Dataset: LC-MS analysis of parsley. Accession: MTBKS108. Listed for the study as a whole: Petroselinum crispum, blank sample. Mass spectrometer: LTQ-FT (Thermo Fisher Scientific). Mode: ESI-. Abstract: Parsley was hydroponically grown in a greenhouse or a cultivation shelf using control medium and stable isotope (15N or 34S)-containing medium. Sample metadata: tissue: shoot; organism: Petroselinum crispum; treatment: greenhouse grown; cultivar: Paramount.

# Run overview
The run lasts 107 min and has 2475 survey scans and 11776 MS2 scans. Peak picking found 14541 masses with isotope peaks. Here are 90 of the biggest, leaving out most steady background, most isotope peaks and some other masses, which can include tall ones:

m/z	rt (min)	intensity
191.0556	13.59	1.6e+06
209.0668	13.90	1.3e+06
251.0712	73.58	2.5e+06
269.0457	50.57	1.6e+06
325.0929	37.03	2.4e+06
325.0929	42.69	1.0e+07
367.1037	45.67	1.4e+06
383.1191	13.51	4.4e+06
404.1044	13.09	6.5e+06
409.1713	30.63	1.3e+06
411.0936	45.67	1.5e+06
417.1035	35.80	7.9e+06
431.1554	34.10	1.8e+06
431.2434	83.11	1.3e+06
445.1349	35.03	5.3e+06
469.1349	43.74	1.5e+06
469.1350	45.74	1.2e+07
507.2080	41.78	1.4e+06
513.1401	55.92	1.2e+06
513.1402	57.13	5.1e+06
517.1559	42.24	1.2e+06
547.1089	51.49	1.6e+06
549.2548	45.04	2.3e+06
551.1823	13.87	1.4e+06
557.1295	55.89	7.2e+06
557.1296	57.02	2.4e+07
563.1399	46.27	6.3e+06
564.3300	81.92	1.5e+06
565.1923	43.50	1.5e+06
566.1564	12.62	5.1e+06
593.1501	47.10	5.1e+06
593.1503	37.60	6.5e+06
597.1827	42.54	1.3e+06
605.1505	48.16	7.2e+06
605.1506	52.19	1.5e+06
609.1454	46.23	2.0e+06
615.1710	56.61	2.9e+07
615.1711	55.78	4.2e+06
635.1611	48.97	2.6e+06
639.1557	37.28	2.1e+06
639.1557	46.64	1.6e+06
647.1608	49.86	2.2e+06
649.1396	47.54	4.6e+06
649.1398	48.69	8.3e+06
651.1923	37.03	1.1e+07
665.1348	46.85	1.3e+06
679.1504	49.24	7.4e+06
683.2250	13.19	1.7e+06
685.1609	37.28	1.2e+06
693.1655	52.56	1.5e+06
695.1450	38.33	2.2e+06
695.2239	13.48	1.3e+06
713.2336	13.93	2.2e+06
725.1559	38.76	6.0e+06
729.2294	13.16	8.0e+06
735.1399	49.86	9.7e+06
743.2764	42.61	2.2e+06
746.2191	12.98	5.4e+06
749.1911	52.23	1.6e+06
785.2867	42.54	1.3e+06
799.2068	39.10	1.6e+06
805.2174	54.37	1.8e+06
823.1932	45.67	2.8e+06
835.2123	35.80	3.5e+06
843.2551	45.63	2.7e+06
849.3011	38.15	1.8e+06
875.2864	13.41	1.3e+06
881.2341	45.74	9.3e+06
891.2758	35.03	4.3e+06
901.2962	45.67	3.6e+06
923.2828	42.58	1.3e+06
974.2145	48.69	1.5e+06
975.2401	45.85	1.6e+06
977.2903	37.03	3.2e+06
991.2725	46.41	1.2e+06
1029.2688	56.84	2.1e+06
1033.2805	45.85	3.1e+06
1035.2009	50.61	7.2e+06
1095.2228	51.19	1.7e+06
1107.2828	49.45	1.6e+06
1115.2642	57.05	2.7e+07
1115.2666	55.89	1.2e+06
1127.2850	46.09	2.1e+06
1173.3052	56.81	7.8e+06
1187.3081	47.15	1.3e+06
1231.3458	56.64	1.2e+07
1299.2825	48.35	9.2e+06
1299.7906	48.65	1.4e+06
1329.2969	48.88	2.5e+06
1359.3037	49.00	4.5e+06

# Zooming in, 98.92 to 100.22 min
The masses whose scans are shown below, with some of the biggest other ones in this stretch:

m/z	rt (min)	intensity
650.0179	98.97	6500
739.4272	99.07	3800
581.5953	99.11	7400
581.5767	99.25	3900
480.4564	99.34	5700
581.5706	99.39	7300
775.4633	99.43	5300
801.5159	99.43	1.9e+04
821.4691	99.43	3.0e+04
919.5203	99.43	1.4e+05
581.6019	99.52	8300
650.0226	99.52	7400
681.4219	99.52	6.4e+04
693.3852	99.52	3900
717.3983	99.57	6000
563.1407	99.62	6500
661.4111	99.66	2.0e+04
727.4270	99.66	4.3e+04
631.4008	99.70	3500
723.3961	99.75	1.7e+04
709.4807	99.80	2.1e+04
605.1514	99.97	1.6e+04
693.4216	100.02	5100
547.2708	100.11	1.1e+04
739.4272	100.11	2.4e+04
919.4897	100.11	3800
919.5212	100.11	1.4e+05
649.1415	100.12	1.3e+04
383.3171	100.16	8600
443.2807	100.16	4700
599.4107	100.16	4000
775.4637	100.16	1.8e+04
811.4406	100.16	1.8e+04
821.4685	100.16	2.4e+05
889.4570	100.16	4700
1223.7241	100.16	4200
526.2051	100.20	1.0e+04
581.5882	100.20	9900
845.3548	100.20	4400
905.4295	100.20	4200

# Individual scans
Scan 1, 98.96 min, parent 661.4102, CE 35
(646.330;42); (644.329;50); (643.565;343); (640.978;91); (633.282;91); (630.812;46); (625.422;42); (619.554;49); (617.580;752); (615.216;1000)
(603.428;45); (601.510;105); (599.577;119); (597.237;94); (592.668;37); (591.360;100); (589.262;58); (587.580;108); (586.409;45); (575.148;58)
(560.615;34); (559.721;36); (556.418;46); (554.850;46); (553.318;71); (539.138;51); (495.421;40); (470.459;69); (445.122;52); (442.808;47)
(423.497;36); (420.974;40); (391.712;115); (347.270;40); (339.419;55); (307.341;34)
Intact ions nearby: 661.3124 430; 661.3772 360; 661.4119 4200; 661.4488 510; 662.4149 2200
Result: Tentative composition C41H57O7-. A better scan would help confirm this. Some main peaks are unassigned, so the spectrum may be mixed.

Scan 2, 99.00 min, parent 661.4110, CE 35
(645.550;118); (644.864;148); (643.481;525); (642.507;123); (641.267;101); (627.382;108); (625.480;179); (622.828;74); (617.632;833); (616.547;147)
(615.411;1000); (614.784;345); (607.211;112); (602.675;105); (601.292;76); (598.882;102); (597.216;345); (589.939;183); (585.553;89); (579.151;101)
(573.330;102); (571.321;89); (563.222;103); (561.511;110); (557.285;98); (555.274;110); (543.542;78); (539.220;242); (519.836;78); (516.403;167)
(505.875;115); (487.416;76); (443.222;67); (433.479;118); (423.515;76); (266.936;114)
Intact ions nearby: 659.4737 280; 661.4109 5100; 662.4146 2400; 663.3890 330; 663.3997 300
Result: Tentative composition C41H57O7-. A better scan would help confirm this. Some main peaks are unassigned, so the spectrum may be mixed.

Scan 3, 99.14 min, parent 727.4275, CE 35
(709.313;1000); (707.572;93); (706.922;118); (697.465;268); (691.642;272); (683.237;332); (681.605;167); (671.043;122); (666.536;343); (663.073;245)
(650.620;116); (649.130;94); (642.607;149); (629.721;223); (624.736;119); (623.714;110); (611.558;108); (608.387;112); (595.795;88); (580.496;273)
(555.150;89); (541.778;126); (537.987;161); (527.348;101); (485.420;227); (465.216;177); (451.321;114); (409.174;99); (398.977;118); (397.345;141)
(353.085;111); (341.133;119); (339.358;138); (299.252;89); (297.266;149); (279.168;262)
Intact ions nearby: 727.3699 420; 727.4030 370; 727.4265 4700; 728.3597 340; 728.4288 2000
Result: Tentative composition C38H63O13-. Another ion of the same compound would help confirm this. Some main peaks are unassigned, so the spectrum may be mixed.

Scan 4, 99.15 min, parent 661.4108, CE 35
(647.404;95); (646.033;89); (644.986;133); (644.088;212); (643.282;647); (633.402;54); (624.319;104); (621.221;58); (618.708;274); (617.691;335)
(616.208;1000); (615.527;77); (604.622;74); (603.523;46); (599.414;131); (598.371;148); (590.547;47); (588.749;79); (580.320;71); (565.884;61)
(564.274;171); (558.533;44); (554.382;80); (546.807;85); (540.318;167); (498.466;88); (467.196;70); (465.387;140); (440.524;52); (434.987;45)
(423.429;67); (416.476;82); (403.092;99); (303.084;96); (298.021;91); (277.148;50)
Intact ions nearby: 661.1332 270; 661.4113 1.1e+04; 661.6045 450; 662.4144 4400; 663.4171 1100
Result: Tentative composition C41H57O7-. A better scan would help confirm this. Some main peaks are unassigned, so the spectrum may be mixed.

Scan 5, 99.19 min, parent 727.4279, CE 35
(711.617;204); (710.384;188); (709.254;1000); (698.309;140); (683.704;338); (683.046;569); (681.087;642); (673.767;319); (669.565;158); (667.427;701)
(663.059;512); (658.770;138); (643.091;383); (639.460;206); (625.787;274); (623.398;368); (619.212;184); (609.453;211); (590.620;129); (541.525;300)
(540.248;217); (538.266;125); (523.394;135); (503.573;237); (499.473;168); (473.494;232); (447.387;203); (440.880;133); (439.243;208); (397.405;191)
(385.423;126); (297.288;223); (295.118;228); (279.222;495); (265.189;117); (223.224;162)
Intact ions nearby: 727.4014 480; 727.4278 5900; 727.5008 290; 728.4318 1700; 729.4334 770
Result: Tentative composition C38H63O13-. Another ion of the same compound would help confirm this. Some main peaks are unassigned, so the spectrum may be mixed.

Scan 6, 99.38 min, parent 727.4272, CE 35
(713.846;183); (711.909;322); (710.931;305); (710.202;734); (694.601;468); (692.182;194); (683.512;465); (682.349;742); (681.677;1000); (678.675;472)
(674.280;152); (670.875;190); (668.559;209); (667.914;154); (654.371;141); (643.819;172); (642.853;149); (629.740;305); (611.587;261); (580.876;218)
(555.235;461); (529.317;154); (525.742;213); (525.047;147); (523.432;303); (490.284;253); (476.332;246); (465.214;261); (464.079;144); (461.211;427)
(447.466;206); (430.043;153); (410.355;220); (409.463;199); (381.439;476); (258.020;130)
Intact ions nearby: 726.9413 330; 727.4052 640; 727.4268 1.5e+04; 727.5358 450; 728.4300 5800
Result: Tentative composition C38H63O13-. Another ion of the same compound would help confirm this. Some main peaks are unassigned, so the spectrum may be mixed.

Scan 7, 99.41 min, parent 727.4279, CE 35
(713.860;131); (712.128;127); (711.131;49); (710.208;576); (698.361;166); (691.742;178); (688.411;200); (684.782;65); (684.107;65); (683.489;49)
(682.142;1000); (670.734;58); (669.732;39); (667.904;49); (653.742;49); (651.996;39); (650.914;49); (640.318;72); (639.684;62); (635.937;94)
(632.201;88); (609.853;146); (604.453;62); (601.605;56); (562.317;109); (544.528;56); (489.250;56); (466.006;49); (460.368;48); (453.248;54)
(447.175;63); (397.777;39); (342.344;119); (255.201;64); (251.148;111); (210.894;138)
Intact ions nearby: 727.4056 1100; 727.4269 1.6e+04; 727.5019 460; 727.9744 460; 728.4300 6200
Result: Tentative composition C38H63O13-. Another ion of the same compound would help confirm this. Some main peaks are unassigned, so the spectrum may be mixed.

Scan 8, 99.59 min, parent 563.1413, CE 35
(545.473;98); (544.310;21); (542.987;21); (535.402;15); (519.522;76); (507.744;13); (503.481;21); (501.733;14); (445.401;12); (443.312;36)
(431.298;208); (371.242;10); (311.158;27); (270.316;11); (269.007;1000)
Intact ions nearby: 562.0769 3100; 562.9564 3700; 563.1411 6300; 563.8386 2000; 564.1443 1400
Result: The ion is C26H27O14-. A better scan would help confirm this. The spectrum may be mixed.

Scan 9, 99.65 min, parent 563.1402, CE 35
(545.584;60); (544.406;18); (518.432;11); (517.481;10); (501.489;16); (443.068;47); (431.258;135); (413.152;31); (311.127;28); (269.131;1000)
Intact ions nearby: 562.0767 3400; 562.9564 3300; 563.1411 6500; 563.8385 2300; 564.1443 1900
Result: Tentative composition C26H27O14-. A better scan would help confirm this. The spectrum may be mixed.

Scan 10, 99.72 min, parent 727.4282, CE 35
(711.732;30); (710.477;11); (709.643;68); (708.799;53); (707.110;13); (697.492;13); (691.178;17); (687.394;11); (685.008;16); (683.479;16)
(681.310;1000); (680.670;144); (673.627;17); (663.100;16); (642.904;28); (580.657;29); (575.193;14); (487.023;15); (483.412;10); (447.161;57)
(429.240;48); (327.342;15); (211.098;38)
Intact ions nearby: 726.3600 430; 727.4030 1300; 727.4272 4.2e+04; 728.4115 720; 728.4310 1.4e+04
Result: Tentative composition C38H63O13-. Another ion of the same compound would help confirm this. Some main peaks are unassigned, so the spectrum may be mixed.

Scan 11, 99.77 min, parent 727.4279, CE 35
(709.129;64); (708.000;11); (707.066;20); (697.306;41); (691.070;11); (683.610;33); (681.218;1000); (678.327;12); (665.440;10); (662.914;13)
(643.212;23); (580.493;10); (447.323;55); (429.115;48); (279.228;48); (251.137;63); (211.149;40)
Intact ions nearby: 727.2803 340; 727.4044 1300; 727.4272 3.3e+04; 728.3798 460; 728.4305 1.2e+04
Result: Tentative composition C38H63O13-. Another ion of the same compound would help confirm this. Some main peaks are unassigned, so the spectrum may be mixed.

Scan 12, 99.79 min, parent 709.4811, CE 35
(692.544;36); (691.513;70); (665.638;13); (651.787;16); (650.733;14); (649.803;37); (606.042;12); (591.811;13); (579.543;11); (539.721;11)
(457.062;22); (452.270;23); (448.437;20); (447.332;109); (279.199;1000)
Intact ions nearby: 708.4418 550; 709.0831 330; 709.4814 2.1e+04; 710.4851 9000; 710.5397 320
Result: Tentative composition C40H70O8P-. A better scan would help confirm this.

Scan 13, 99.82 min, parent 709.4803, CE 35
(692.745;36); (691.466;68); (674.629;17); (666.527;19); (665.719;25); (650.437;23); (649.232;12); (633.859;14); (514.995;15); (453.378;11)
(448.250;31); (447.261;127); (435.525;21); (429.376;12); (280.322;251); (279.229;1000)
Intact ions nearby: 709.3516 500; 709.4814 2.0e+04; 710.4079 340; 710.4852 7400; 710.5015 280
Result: Tentative composition C40H70O8P-. A better scan would help confirm this. Some main peaks are unassigned, so the spectrum may be mixed.

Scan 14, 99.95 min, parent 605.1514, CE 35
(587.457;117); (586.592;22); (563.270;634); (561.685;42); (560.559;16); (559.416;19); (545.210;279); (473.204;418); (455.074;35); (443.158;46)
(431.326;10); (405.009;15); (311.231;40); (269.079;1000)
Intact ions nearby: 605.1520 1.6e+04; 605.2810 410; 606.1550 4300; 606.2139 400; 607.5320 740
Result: Tentative composition C28H29O15-. A better scan would help confirm this. Some main peaks are unassigned, so the spectrum may be mixed.

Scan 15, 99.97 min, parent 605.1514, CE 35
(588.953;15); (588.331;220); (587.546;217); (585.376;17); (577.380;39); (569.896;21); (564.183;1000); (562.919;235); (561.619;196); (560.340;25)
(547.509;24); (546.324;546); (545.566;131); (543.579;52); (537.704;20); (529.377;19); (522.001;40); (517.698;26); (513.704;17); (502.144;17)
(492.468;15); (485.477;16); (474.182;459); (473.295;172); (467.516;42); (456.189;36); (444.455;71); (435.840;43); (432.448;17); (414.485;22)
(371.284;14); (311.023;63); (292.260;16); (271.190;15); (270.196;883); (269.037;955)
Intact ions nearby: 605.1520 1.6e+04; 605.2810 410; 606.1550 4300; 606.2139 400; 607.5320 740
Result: Tentative composition C28H29O15-. A better scan would help confirm this. Some main peaks are unassigned, so the spectrum may be mixed.

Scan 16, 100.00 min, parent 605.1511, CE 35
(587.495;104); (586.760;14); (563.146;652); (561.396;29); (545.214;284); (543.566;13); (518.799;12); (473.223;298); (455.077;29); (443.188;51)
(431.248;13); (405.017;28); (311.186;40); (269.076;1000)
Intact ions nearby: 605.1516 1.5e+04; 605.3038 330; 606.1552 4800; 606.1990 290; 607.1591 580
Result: Tentative composition C28H29O15-. A better scan would help confirm this. Some main peaks are unassigned, so the spectrum may be mixed.

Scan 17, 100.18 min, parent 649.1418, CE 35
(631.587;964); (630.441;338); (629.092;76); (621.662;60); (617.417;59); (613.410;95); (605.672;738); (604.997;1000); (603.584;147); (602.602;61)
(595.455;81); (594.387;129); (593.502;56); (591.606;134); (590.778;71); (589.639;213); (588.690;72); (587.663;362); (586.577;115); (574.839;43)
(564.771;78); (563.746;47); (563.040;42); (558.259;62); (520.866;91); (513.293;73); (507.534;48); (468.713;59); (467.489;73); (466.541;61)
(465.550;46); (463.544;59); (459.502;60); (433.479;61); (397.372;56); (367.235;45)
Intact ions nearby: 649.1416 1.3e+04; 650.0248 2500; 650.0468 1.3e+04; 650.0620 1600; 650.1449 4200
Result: Reads as inorganic or metal-containing ion.

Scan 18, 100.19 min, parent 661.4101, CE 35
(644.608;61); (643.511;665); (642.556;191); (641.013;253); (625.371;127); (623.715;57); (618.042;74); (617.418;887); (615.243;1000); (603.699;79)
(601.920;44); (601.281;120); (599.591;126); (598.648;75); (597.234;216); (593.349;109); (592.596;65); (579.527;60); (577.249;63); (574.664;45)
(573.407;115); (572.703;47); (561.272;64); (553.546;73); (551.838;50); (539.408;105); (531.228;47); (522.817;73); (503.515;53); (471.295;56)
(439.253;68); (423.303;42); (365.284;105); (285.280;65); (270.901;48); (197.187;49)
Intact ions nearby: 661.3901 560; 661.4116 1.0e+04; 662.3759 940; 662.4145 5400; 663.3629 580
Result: Tentative composition C41H57O7-. Some main peaks are unassigned, so the spectrum may be mixed.

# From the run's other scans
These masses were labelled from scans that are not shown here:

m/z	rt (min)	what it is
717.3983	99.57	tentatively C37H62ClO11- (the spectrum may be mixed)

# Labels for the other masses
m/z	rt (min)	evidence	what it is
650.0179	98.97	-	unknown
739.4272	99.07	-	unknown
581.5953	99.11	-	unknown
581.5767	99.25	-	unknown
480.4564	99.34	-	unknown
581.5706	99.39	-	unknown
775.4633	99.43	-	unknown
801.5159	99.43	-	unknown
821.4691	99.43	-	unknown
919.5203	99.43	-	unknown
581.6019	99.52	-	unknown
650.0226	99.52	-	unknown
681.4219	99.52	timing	probably [M-H]- of the molecule that gives 717.3983 (tentatively C37H62O11)
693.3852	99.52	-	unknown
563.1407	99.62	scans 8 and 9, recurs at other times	probably C26H27O14- (the spectrum may be mixed) (perhaps background, or a peak's tail)
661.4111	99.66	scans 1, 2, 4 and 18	tentatively C41H57O7- (the spectrum may be mixed)
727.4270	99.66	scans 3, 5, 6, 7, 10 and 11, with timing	probably [M+HCOO]- of the molecule that gives 717.3983 (tentatively C37H62O11)
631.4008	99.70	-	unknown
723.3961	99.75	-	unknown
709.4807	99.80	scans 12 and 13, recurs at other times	tentatively C40H70O8P- (perhaps background, or a peak's tail)
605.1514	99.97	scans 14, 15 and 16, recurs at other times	tentatively C28H29O15- (the spectrum may be mixed) (perhaps background, or a peak's tail)
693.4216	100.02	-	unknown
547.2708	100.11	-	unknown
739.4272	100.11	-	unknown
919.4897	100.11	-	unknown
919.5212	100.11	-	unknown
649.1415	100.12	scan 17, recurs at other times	probably an inorganic or metal-containing ion (perhaps background, or a peak's tail)
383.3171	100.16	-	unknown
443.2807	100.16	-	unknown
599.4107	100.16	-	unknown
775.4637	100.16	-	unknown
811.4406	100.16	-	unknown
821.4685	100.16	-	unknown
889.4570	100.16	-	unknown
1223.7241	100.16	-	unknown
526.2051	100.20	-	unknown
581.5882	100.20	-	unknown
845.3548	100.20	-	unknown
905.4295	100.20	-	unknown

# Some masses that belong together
- At 99.57 min, 3 masses probably come from one molecule, C37H62O11: 717.3983 [M+Cl]-, 681.4219 [M-H]- and 727.4270 [M+HCOO]-.